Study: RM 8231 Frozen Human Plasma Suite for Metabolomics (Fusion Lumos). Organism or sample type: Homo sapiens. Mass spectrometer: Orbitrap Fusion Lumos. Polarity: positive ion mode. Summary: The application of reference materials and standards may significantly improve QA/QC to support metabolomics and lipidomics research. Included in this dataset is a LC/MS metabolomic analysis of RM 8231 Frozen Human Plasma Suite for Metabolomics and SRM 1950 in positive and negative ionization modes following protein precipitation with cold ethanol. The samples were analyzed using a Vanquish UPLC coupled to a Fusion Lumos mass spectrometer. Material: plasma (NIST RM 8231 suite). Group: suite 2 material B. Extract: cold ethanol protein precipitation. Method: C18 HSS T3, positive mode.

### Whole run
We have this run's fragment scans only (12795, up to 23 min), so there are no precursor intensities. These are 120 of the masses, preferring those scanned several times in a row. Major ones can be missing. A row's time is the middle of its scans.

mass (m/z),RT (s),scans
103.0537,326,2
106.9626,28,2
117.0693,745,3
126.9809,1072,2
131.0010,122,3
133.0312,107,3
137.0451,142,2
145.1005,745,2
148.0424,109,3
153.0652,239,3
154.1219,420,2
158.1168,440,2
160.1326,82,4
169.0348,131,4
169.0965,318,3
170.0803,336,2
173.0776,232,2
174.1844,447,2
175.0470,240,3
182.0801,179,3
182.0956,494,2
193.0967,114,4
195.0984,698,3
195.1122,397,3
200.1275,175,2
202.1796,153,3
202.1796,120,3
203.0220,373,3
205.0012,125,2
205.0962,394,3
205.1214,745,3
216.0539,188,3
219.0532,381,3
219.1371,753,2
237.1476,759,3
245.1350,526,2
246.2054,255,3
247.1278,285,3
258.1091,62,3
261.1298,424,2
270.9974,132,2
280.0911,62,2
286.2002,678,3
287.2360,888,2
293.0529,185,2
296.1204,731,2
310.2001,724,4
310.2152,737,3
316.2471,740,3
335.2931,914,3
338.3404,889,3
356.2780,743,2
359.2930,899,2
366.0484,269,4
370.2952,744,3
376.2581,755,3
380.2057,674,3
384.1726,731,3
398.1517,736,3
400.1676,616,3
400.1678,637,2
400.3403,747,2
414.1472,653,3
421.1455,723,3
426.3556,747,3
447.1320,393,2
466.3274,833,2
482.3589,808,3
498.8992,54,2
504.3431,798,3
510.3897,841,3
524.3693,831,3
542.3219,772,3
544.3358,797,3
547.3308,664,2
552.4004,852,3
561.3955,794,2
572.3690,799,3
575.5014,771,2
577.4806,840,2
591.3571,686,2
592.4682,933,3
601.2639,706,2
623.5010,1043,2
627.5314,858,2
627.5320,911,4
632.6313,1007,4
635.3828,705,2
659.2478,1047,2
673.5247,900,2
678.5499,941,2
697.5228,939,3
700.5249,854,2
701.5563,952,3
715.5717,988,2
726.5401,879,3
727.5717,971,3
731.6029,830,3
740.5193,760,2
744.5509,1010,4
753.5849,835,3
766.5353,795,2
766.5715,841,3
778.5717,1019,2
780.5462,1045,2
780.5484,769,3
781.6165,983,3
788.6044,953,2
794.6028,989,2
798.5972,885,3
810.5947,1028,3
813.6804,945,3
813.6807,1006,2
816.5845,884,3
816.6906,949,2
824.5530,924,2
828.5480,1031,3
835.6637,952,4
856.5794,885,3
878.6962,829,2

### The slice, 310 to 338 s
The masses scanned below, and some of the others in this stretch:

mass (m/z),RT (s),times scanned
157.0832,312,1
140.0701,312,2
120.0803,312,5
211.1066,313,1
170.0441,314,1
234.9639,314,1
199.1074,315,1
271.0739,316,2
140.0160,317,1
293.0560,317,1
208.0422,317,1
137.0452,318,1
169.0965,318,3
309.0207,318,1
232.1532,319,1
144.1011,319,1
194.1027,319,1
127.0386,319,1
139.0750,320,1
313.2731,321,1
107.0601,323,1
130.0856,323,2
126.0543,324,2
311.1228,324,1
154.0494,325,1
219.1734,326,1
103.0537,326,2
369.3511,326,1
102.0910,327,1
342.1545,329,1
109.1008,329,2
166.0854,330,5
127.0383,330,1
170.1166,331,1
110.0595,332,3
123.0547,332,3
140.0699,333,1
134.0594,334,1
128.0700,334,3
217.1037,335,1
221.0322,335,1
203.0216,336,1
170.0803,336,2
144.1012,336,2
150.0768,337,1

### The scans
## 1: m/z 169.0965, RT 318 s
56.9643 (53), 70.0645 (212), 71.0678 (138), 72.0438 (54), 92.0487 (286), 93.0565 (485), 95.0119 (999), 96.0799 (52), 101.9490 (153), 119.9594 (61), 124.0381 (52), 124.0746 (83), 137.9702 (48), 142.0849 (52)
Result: The ion is C8H13N2O2+.
Peak assignments:
- 142.0849 C7H12NO2+ (HCN lost)
- 124.0746 C7H10NO+ (CH3NO lost)
- 124.0381 C6H6NO2+ (C2H7N lost)
- 96.0799 C6H10N+ (C2H3NO2 lost)
- 95.0119 C5H3O2+ (C3H10N2 lost)
- 93.0565 C6H7N+•
- 92.0487 C6H6N+ (C2H7NO2 lost)
- 72.0438 C3H6NO+ (C5H7NO lost)
- 70.0645 C4H8N+ (C4H5NO2 lost)

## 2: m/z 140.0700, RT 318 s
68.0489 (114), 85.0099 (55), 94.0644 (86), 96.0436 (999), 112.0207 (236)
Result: Ion C7H10NO2+, likely [M+H]+ of C7H9NO2; structure open.
Chance of each structure for C7H10NO2 [M+H]+:
- deferiprone, Cc1c(O)c(O)cc[n+]1C (0.06)
- 1,6-dimethylpyridin-1-ium-3,4-diol, Cc1cc(O)c(O)c[n+]1C (0.04)
- something else (0.90)
Peak assignments:
- 96.0436 C5H6NO+ (C2H4O lost)
- 94.0644 C6H8N+ (CH2O2 lost)
- 68.0489 C4H6N+ (C3H4O2 lost)

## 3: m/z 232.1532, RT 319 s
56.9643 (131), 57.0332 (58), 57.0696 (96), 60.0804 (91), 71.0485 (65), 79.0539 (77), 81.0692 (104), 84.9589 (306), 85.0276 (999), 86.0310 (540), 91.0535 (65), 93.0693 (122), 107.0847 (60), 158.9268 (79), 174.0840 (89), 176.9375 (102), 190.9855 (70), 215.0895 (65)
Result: The ion is C11H22NO4+.
Peak assignments:
- 107.0847 C8H11+
- 93.0693 C7H9+
- 91.0535 C7H7+
- 85.0276 C4H5O2+
- 81.0692 C6H9+
- 79.0539 C6H7+
- 71.0485 C4H7O+
- 60.0804 C3H10N+
- 57.0696 C4H9+
- 57.0332 C3H5O+

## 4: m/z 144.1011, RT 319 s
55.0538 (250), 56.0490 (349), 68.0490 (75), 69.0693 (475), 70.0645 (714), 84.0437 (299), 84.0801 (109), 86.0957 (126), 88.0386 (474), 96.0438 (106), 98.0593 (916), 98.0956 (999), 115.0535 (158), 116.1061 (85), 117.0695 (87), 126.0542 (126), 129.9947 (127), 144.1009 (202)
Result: The ion is C7H14NO2+.
Peak assignments:
- 144.1009 C7H14NO2+ (precursor)
- 116.1061 C6H14NO+ (CO lost)
- 98.0956 C6H12N+ (CH2O2 lost)
- 98.0593 C5H8NO+ (C2H6O lost)
- 96.0438 C5H6NO+
- 88.0386 C3H6NO2+ (C4H8 lost)
- 86.0957 C5H12N+ (C2H2O2 lost)
- 84.0801 C5H10N+ (C2H4O2 lost)
- 84.0437 C4H6NO+ (C3H8O lost)
- 70.0645 C4H8N+ (C3H6O2 lost)
- 69.0693 C5H9+ (C2H5NO2 lost)
- 68.0490 C4H6N+ (C3H8O2 lost)
- 56.0490 C3H6N+ (C4H8O2 lost)
- 55.0538 C4H7+ (C3H7NO2 lost)

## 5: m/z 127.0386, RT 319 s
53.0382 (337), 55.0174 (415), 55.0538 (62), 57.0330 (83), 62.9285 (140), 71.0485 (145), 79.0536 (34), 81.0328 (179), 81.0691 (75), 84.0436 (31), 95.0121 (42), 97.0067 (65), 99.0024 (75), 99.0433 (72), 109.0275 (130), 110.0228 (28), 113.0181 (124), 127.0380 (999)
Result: The ion is C6H7O3+.
Peak assignments:
- 127.0380 C6H7O3+ (precursor)
- 109.0275 C6H5O2+ (H2O lost)
- 99.0433 C5H7O2+ (CO lost)
- 95.0121 C5H3O2+ (CH4O lost)
- 81.0328 C5H5O+ (CH2O2 lost)
- 71.0485 C4H7O+ (C2O2 lost)
- 57.0330 C3H5O+ (C3H2O2 lost)
- 55.0538 C4H7+ (C2O3 lost)
- 55.0174 C3H3O+ (C3H4O2 lost)
- 53.0382 C4H5+ (C2H2O3 lost)

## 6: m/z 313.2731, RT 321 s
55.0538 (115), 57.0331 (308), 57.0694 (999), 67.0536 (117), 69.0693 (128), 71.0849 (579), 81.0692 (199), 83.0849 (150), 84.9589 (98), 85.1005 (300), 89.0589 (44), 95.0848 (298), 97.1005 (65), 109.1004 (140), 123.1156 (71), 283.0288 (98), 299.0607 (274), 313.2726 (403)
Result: [M+H-H2O]+ of MG 16:0, C19H38O4.
Peak assignments:
- 313.2726 C19H37O3+ (precursor)
- 123.1156 C9H15+
- 109.1004 C8H13+
- 97.1005 C7H13+
- 95.0848 C7H11+
- 85.1005 C6H13+
- 83.0849 C6H11+
- 81.0692 C6H9+
- 71.0849 C5H11+
- 69.0693 C5H9+
- 67.0536 C5H7+
- 57.0694 C4H9+
- 57.0331 C3H5O+
- 55.0538 C4H7+

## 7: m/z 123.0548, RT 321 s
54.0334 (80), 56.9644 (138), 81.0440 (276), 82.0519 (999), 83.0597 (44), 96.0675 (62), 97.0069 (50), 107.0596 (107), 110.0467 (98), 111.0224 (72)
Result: The ion is C6H7N2O+.
Peak assignments:
- 81.0440 C4H5N2+ (C2H2O lost)
- 54.0334 C3H4N+ (C3H3NO lost)

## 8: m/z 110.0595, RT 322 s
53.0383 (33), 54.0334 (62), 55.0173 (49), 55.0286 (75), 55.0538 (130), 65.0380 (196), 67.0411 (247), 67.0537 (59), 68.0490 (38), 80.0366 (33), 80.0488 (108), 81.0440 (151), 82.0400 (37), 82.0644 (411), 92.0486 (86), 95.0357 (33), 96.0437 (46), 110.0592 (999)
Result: The ion is C6H8NO+.
Peak assignments:
- 110.0592 C6H8NO+ (precursor)
- 96.0437 C5H6NO+ (CH2 lost)
- 92.0486 C6H6N+ (H2O lost)
- 82.0644 C5H8N+ (CO lost)
- 80.0488 C5H6N+ (CH2O lost)
- 68.0490 C4H6N+ (C2H2O lost)
- 67.0537 C5H7+ (HNCO lost)
- 65.0380 C5H5+ (CH3NO lost)
- 55.0538 C4H7+ (C2HNO lost)
- 55.0173 C3H3O+ (C3H5N lost)
- 54.0334 C3H4N+ (C3H4O lost)
- 53.0383 C4H5+ (C2H3NO lost)

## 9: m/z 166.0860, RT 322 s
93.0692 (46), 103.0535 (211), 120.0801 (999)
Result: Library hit: Phenylalanine; C9H11NO2; [M+H]+; C(N)(Cc1ccccc1)C(=O)O. Compound class: Organic acids and derivatives > Carboxylic acids and derivatives.
Peak assignments:
- 120.0801 C8H10N+ (CH2O2 lost)
- 103.0535 C8H7+ (CH5NO2 lost)
- 93.0692 C7H9+ (C2H3NO2 lost)

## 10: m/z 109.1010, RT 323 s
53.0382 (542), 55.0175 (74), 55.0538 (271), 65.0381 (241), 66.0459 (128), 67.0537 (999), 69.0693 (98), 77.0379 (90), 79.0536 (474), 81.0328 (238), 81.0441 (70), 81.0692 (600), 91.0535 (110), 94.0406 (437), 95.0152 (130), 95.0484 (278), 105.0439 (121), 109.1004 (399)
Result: The ion is C8H13+. May be an in-source fragment.
Peak assignments:
- 109.1004 C8H13+ (precursor)
- 81.0692 C6H9+ (C2H4 lost)
- 79.0536 C6H7+ (C2H6 lost)
- 69.0693 C5H9+ (C3H4 lost)
- 67.0537 C5H7+ (C3H6 lost)
- 65.0381 C5H5+ (C3H8 lost)
- 55.0538 C4H7+ (C4H6 lost)
- 53.0382 C4H5+ (C4H8 lost)

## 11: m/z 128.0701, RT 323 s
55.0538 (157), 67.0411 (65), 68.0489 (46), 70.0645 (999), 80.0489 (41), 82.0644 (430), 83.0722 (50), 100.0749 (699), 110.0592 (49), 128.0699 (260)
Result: The ion is C6H10NO2+.
Peak assignments:
- 128.0699 C6H10NO2+ (precursor)
- 110.0592 C6H8NO+ (H2O lost)
- 100.0749 C5H10NO+ (CO lost)
- 82.0644 C5H8N+ (CH2O2 lost)
- 80.0489 C5H6N+ (CH4O2 lost)
- 70.0645 C4H8N+ (C2H2O2 lost)
- 68.0489 C4H6N+ (C2H4O2 lost)
- 55.0538 C4H7+ (C2H3NO2 lost)

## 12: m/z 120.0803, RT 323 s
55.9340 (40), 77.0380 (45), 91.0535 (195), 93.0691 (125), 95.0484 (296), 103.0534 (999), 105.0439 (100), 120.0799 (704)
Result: The ion is C8H10N+. May be an in-source fragment.
Peak assignments:
- 120.0799 C8H10N+ (precursor)
- 103.0534 C8H7+ (NH3 lost)
- 93.0691 C7H9+ (HCN lost)
- 91.0535 C7H7+ (CH3N lost)
- 77.0380 C6H5+ (C2H5N lost)

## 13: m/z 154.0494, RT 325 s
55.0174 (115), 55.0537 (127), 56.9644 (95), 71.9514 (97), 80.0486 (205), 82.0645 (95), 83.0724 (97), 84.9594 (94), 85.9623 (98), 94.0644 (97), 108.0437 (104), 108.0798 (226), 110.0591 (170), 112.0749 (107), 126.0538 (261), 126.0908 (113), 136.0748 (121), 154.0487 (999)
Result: The ion is C7H8NO3+.
Peak assignments:
- 154.0487 C7H8NO3+ (precursor)
- 126.0538 C6H8NO2+ (CO lost)
- 110.0591 C6H8NO+ (CO2 lost)
- 108.0437 C6H6NO+ (CH2O2 lost)
- 82.0645 C5H8N+ (C2O3 lost)
- 80.0486 C5H6N+ (C2H2O3 lost)
- 55.0537 C4H7+ (C3HNO3 lost)
- 55.0174 C3H3O+ (C4H5NO2 lost)

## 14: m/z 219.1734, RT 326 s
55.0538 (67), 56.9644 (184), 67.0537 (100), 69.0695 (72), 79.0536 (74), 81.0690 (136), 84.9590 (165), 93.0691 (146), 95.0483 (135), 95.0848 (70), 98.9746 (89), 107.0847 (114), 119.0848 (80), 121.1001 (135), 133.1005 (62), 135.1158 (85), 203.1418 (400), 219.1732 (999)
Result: The ion is C15H23O+.
Chance of each structure for C15H24O2 [M+H-H2O]+:
- 3,5-Di-tert-butyl-4-hydroxybenzyl alcohol, CC(C)(C)c1cc(CO)cc(C(C)(C)C)c1O (0.28)
- something else (0.72)
Peak assignments:
- 219.1732 C15H23O+ (precursor)
- 203.1418 C14H19O+ (CH4 lost)
- 135.1158 C10H15+ (C5H8O lost)
- 133.1005 C10H13+ (C5H10O lost)
- 121.1001 C9H13+ (C6H10O lost)
- 119.0848 C9H11+
- 107.0847 C8H11+
- 95.0848 C7H11+
- 95.0483 C6H7O+
- 93.0691 C7H9+
- 81.0690 C6H9+
- 79.0536 C6H7+
- 69.0695 C5H9+
- 67.0537 C5H7+
- 55.0538 C4H7+

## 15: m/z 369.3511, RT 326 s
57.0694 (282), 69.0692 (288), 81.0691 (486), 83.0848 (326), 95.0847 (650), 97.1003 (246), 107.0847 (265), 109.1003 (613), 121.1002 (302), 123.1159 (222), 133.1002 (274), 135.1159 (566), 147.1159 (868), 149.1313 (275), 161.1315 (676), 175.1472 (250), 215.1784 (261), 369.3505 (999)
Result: The ion is C27H45+. Likely class: Steroids and steroid derivatives.
Peak assignments:
- 369.3505 C27H45+ (precursor)
- 215.1784 C16H23+
- 175.1472 C13H19+
- 161.1315 C12H17+
- 149.1313 C11H17+
- 147.1159 C11H15+
- 135.1159 C10H15+
- 133.1002 C10H13+
- 123.1159 C9H15+
- 121.1002 C9H13+
- 109.1003 C8H13+
- 107.0847 C8H11+
- 97.1003 C7H13+
- 95.0847 C7H11+
- 83.0848 C6H11+
- 81.0691 C6H9+
- 69.0692 C5H9+
- 57.0694 C4H9+

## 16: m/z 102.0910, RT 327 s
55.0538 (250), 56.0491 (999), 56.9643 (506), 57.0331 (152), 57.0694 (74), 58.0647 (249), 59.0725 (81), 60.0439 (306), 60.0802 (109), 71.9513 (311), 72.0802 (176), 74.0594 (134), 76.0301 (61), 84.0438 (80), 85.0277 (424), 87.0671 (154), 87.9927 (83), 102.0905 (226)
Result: The ion is C5H12NO+.
Peak assignments:
- 102.0905 C5H12NO+ (precursor)
- 74.0594 C3H8NO+ (C2H4 lost)
- 72.0802 C4H10N+ (CH2O lost)
- 60.0802 C3H10N+ (C2H2O lost)
- 60.0439 C2H6NO+ (C3H6 lost)
- 58.0647 C3H8N+ (C2H4O lost)
- 57.0694 C4H9+ (CH3NO lost)
- 57.0331 C3H5O+ (C2H7N lost)
- 56.0491 C3H6N+ (C2H6O lost)
- 55.0538 C4H7+ (CH5NO lost)

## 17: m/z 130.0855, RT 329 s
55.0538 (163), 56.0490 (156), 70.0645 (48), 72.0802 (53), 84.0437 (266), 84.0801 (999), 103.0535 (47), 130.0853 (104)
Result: The ion is C6H12NO2+.
Peak assignments:
- 130.0853 C6H12NO2+ (precursor)
- 84.0801 C5H10N+ (CH2O2 lost)
- 84.0437 C4H6NO+ (C2H6O lost)
- 72.0802 C4H10N+ (C2H2O2 lost)
- 70.0645 C4H8N+ (C2H4O2 lost)
- 56.0490 C3H6N+ (C3H6O2 lost)
- 55.0538 C4H7+ (C2H5NO2 lost)

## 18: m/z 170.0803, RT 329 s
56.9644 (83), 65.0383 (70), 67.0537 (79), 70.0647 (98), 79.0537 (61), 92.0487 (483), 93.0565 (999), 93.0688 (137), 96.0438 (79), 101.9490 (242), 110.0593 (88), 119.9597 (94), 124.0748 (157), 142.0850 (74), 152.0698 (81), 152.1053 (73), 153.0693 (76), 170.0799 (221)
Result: The ion is C8H12NO3+.
Chance of each structure for C8H11NO3 [M+H]+:
- pyridoxine, Cc1ncc(CO)c(CO)c1O (0.12)
- 2-hydroxy-1-[1-(2-hydroxyethyl)pyrrol-2-yl]ethanone, O=C(CO)c1cccn1CCO (0.06)
- 7-(hydroxymethyl)-2,3-dihydro-1H-pyrrolizine-1,2-diol, OCc1ccn2c1C(O)C(O)C2 (0.04)
- something else (0.78)
Peak assignments:
- 170.0799 C8H12NO3+ (precursor)
- 152.0698 C8H10NO2+ (H2O lost)
- 142.0850 C7H12NO2+ (CO lost)
- 124.0748 C7H10NO+ (CH2O2 lost)
- 110.0593 C6H8NO+ (C2H4O2 lost)
- 96.0438 C5H6NO+ (C3H6O2 lost)
- 93.0688 C7H9+ (CH3NO3 lost)
- 93.0565 C6H7N+•
- 92.0487 C6H6N+ (C2H6O3 lost)
- 79.0537 C6H7+ (C2H5NO3 lost)
- 70.0647 C4H8N+
- 67.0537 C5H7+
- 65.0383 C5H5+

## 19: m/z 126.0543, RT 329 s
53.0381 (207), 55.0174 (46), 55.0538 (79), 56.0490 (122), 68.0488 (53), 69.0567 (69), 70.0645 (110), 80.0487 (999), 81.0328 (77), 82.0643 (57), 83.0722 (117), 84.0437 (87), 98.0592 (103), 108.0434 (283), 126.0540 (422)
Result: The ion is C6H8NO2+.
Peak assignments:
- 126.0540 C6H8NO2+ (precursor)
- 108.0434 C6H6NO+ (H2O lost)
- 98.0592 C5H8NO+ (CO lost)
- 84.0437 C4H6NO+ (C2H2O lost)
- 82.0643 C5H8N+ (CO2 lost)
- 81.0328 C5H5O+ (CH3NO lost)
- 80.0487 C5H6N+ (CH2O2 lost)
- 70.0645 C4H8N+ (C2O2 lost)
- 68.0488 C4H6N+ (C2H2O2 lost)
- 56.0490 C3H6N+ (C3H2O2 lost)
- 55.0538 C4H7+ (C2HNO2 lost)
- 55.0174 C3H3O+ (C3H5NO lost)
- 53.0381 C4H5+ (C2H3NO2 lost)

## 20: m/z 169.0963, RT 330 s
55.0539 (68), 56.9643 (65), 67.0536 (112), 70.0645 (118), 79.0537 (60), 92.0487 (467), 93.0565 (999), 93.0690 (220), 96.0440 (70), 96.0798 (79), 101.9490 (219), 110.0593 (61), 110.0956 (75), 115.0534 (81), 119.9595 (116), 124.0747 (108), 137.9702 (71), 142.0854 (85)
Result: The ion is C8H13N2O2+.
Peak assignments:
- 142.0854 C7H12NO2+ (HCN lost)
- 124.0747 C7H10NO+ (CH3NO lost)
- 110.0956 C7H12N+ (CHNO2 lost)
- 110.0593 C6H8NO+ (C2H5NO lost)
- 96.0798 C6H10N+ (C2H3NO2 lost)
- 96.0440 C5H6NO+ (C3H7NO lost)
- 93.0690 C7H9+ (CH4N2O2 lost)
- 93.0565 C6H7N+•
- 92.0487 C6H6N+ (C2H7NO2 lost)
- 79.0537 C6H7+ (C2H6N2O2 lost)
- 70.0645 C4H8N+ (C4H5NO2 lost)
- 67.0536 C5H7+
- 55.0539 C4H7+

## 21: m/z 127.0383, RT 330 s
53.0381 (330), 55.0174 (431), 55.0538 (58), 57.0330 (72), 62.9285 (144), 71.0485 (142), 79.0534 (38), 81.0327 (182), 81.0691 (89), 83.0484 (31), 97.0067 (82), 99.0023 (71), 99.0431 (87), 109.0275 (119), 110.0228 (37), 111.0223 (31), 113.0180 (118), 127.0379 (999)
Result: The ion is C6H7O3+.
Peak assignments:
- 127.0379 C6H7O3+ (precursor)
- 109.0275 C6H5O2+ (H2O lost)
- 99.0431 C5H7O2+ (CO lost)
- 83.0484 C5H7O+ (CO2 lost)
- 81.0327 C5H5O+ (CH2O2 lost)
- 71.0485 C4H7O+ (C2O2 lost)
- 57.0330 C3H5O+ (C3H2O2 lost)
- 55.0538 C4H7+ (C2O3 lost)
- 55.0174 C3H3O+ (C3H4O2 lost)
- 53.0381 C4H5+ (C2H2O3 lost)

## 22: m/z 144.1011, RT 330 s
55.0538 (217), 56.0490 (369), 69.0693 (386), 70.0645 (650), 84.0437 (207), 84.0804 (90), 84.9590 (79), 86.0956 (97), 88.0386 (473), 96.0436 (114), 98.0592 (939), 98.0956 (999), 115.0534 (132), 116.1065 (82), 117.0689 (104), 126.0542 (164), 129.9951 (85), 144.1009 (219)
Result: The ion is C7H14NO2+.
Peak assignments:
- 144.1009 C7H14NO2+ (precursor)
- 116.1065 C6H14NO+ (CO lost)
- 98.0956 C6H12N+ (CH2O2 lost)
- 98.0592 C5H8NO+ (C2H6O lost)
- 96.0436 C5H6NO+
- 88.0386 C3H6NO2+ (C4H8 lost)
- 86.0956 C5H12N+ (C2H2O2 lost)
- 84.0804 C5H10N+ (C2H4O2 lost)
- 84.0437 C4H6NO+ (C3H8O lost)
- 70.0645 C4H8N+ (C3H6O2 lost)
- 69.0693 C5H9+ (C2H5NO2 lost)
- 56.0490 C3H6N+ (C4H8O2 lost)
- 55.0538 C4H7+ (C3H7NO2 lost)

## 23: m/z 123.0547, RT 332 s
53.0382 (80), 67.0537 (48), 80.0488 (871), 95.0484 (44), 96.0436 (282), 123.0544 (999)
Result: Neutral formula C6H6N2O ([M+H]+); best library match Nicotinamide, SMILES NC(=O)c1cccnc1. The isomer Isonicotinamide (NC(=O)c1ccncc1) fits about as well. Compound class: Organoheterocyclic compounds > Pyridines and derivatives.
Peak assignments:
- 123.0544 C6H7N2O+ (precursor)
- 96.0436 C5H6NO+ (HCN lost)
- 80.0488 C5H6N+ (HNCO lost)
- 53.0382 C4H5+ (C2H2N2O lost)

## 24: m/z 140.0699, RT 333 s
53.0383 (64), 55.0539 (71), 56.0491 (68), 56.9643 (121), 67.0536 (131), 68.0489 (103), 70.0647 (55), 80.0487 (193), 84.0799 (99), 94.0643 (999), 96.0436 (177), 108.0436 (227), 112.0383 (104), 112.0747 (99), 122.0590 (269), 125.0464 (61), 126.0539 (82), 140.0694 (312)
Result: The ion is C7H10NO2+.
Chance of each structure:
- deferiprone, Cc1c(O)c(=O)ccn1C as [M+H]+ (0.07)
- 5-(hydroxymethyl)-1-methylpyrrole-2-carbaldehyde, Cn1c(C=O)ccc1CO as [M+H]+ (0.06)
- 1,4-dimethylpyridin-1-ium-2,3-diol, Cc1cc[n+](C)c(O)c1O as [M+H]+ (0.03)
- something else (0.84)
Peak assignments:
- 140.0694 C7H10NO2+ (precursor)
- 126.0539 C6H8NO2+ (CH2 lost)
- 122.0590 C7H8NO+ (H2O lost)
- 112.0747 C6H10NO+ (CO lost)
- 112.0383 C5H6NO2+ (C2H4 lost)
- 108.0436 C6H6NO+ (CH4O lost)
- 96.0436 C5H6NO+ (C2H4O lost)
- 94.0643 C6H8N+ (CH2O2 lost)
- 84.0799 C5H10N+ (C2O2 lost)
- 80.0487 C5H6N+ (C2H4O2 lost)
- 70.0647 C4H8N+ (C3H2O2 lost)
- 68.0489 C4H6N+ (C3H4O2 lost)
- 67.0536 C5H7+ (C2H3NO2 lost)
- 56.0491 C3H6N+ (C4H4O2 lost)
- 55.0539 C4H7+ (C3H3NO2 lost)
- 53.0383 C4H5+ (C3H5NO2 lost)

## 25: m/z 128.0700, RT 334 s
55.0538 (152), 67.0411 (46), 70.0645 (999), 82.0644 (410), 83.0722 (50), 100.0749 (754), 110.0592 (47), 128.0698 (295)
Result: The ion is C6H10NO2+.
Peak assignments:
- 128.0698 C6H10NO2+ (precursor)
- 110.0592 C6H8NO+ (H2O lost)
- 100.0749 C5H10NO+ (CO lost)
- 82.0644 C5H8N+ (CH2O2 lost)
- 70.0645 C4H8N+ (C2H2O2 lost)
- 55.0538 C4H7+ (C2H3NO2 lost)

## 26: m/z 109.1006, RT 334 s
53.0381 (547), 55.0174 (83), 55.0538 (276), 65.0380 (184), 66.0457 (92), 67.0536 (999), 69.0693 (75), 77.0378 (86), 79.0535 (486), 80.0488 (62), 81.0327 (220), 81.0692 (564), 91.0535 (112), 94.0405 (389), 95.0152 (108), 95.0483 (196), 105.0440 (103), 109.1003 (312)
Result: The ion is C8H13+. May be an in-source fragment.
Peak assignments:
- 109.1003 C8H13+ (precursor)
- 81.0692 C6H9+ (C2H4 lost)
- 79.0535 C6H7+ (C2H6 lost)
- 69.0693 C5H9+ (C3H4 lost)
- 67.0536 C5H7+ (C3H6 lost)
- 65.0380 C5H5+ (C3H8 lost)
- 55.0538 C4H7+ (C4H6 lost)
- 53.0381 C4H5+ (C4H8 lost)

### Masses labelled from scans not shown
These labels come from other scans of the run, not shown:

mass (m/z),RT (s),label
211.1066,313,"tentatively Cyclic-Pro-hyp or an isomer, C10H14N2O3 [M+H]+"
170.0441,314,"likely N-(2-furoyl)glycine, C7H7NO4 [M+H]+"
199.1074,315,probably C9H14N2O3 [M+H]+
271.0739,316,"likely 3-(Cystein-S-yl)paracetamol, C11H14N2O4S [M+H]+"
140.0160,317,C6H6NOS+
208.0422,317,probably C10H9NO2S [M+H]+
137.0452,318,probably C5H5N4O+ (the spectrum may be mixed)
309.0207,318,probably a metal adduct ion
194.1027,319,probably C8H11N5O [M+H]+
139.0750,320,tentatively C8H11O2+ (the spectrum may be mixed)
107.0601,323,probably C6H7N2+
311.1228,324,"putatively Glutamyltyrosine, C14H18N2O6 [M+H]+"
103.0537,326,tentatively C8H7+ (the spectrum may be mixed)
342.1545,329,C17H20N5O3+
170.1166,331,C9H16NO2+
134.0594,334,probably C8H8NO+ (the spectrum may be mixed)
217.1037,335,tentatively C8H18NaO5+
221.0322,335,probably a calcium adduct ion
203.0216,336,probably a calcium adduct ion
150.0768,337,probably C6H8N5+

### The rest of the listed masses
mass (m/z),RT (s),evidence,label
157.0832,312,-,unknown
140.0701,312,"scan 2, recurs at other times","probably C7H9NO2 [M+H]+ (perhaps background, or a peak's tail)"
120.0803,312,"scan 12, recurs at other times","C8H10N+ (perhaps background, or a peak's tail)"
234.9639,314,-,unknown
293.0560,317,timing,probably [M+Na]+ of the molecule that gives 271.0739 (likely 3-(Cystein-S-yl)paracetamol)
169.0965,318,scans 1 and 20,C8H13N2O2+
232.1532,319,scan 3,C11H22NO4+
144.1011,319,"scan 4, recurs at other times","C7H14NO2+ (perhaps background, or a peak's tail)"
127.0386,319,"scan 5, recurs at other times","C6H7O3+ (perhaps background, or a peak's tail)"
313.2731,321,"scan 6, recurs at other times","MG 16:0, C19H38O4 [M+H-H2O]+ (perhaps background, or a peak's tail)"
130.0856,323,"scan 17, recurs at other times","C6H12NO2+ (perhaps background, or a peak's tail)"
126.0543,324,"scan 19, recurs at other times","C6H8NO2+ (perhaps background, or a peak's tail)"
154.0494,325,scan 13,C7H8NO3+
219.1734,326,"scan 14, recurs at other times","C15H23O+ (perhaps background, or a peak's tail)"
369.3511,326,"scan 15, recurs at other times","C27H45+ (perhaps background, or a peak's tail)"
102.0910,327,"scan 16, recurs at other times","C5H12NO+ (perhaps background, or a peak's tail)"
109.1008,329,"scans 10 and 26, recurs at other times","C8H13+ (perhaps background, or a peak's tail)"
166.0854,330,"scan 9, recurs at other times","putatively Phenylalanine, C9H11NO2 [M+H]+ (perhaps background, or a peak's tail)"
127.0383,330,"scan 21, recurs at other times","C6H7O3+ (perhaps background, or a peak's tail)"
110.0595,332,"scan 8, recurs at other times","C6H8NO+ (perhaps background, or a peak's tail)"
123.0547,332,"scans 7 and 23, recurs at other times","putatively Nicotinamide or an isomer, C6H6N2O [M+H]+ (perhaps background, or a peak's tail)"
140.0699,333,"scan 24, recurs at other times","C7H10NO2+ (perhaps background, or a peak's tail)"
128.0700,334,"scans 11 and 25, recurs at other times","C6H10NO2+ (perhaps background, or a peak's tail)"
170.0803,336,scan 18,C8H12NO3+
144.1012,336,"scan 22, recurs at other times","C7H14NO2+ (perhaps background, or a peak's tail)"

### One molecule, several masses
- At 316 s, 2 masses probably come from one molecule, likely 3-(Cystein-S-yl)paracetamol (C11H14N2O4S): 271.0739 [M+H]+ and 293.0560 [M+Na]+.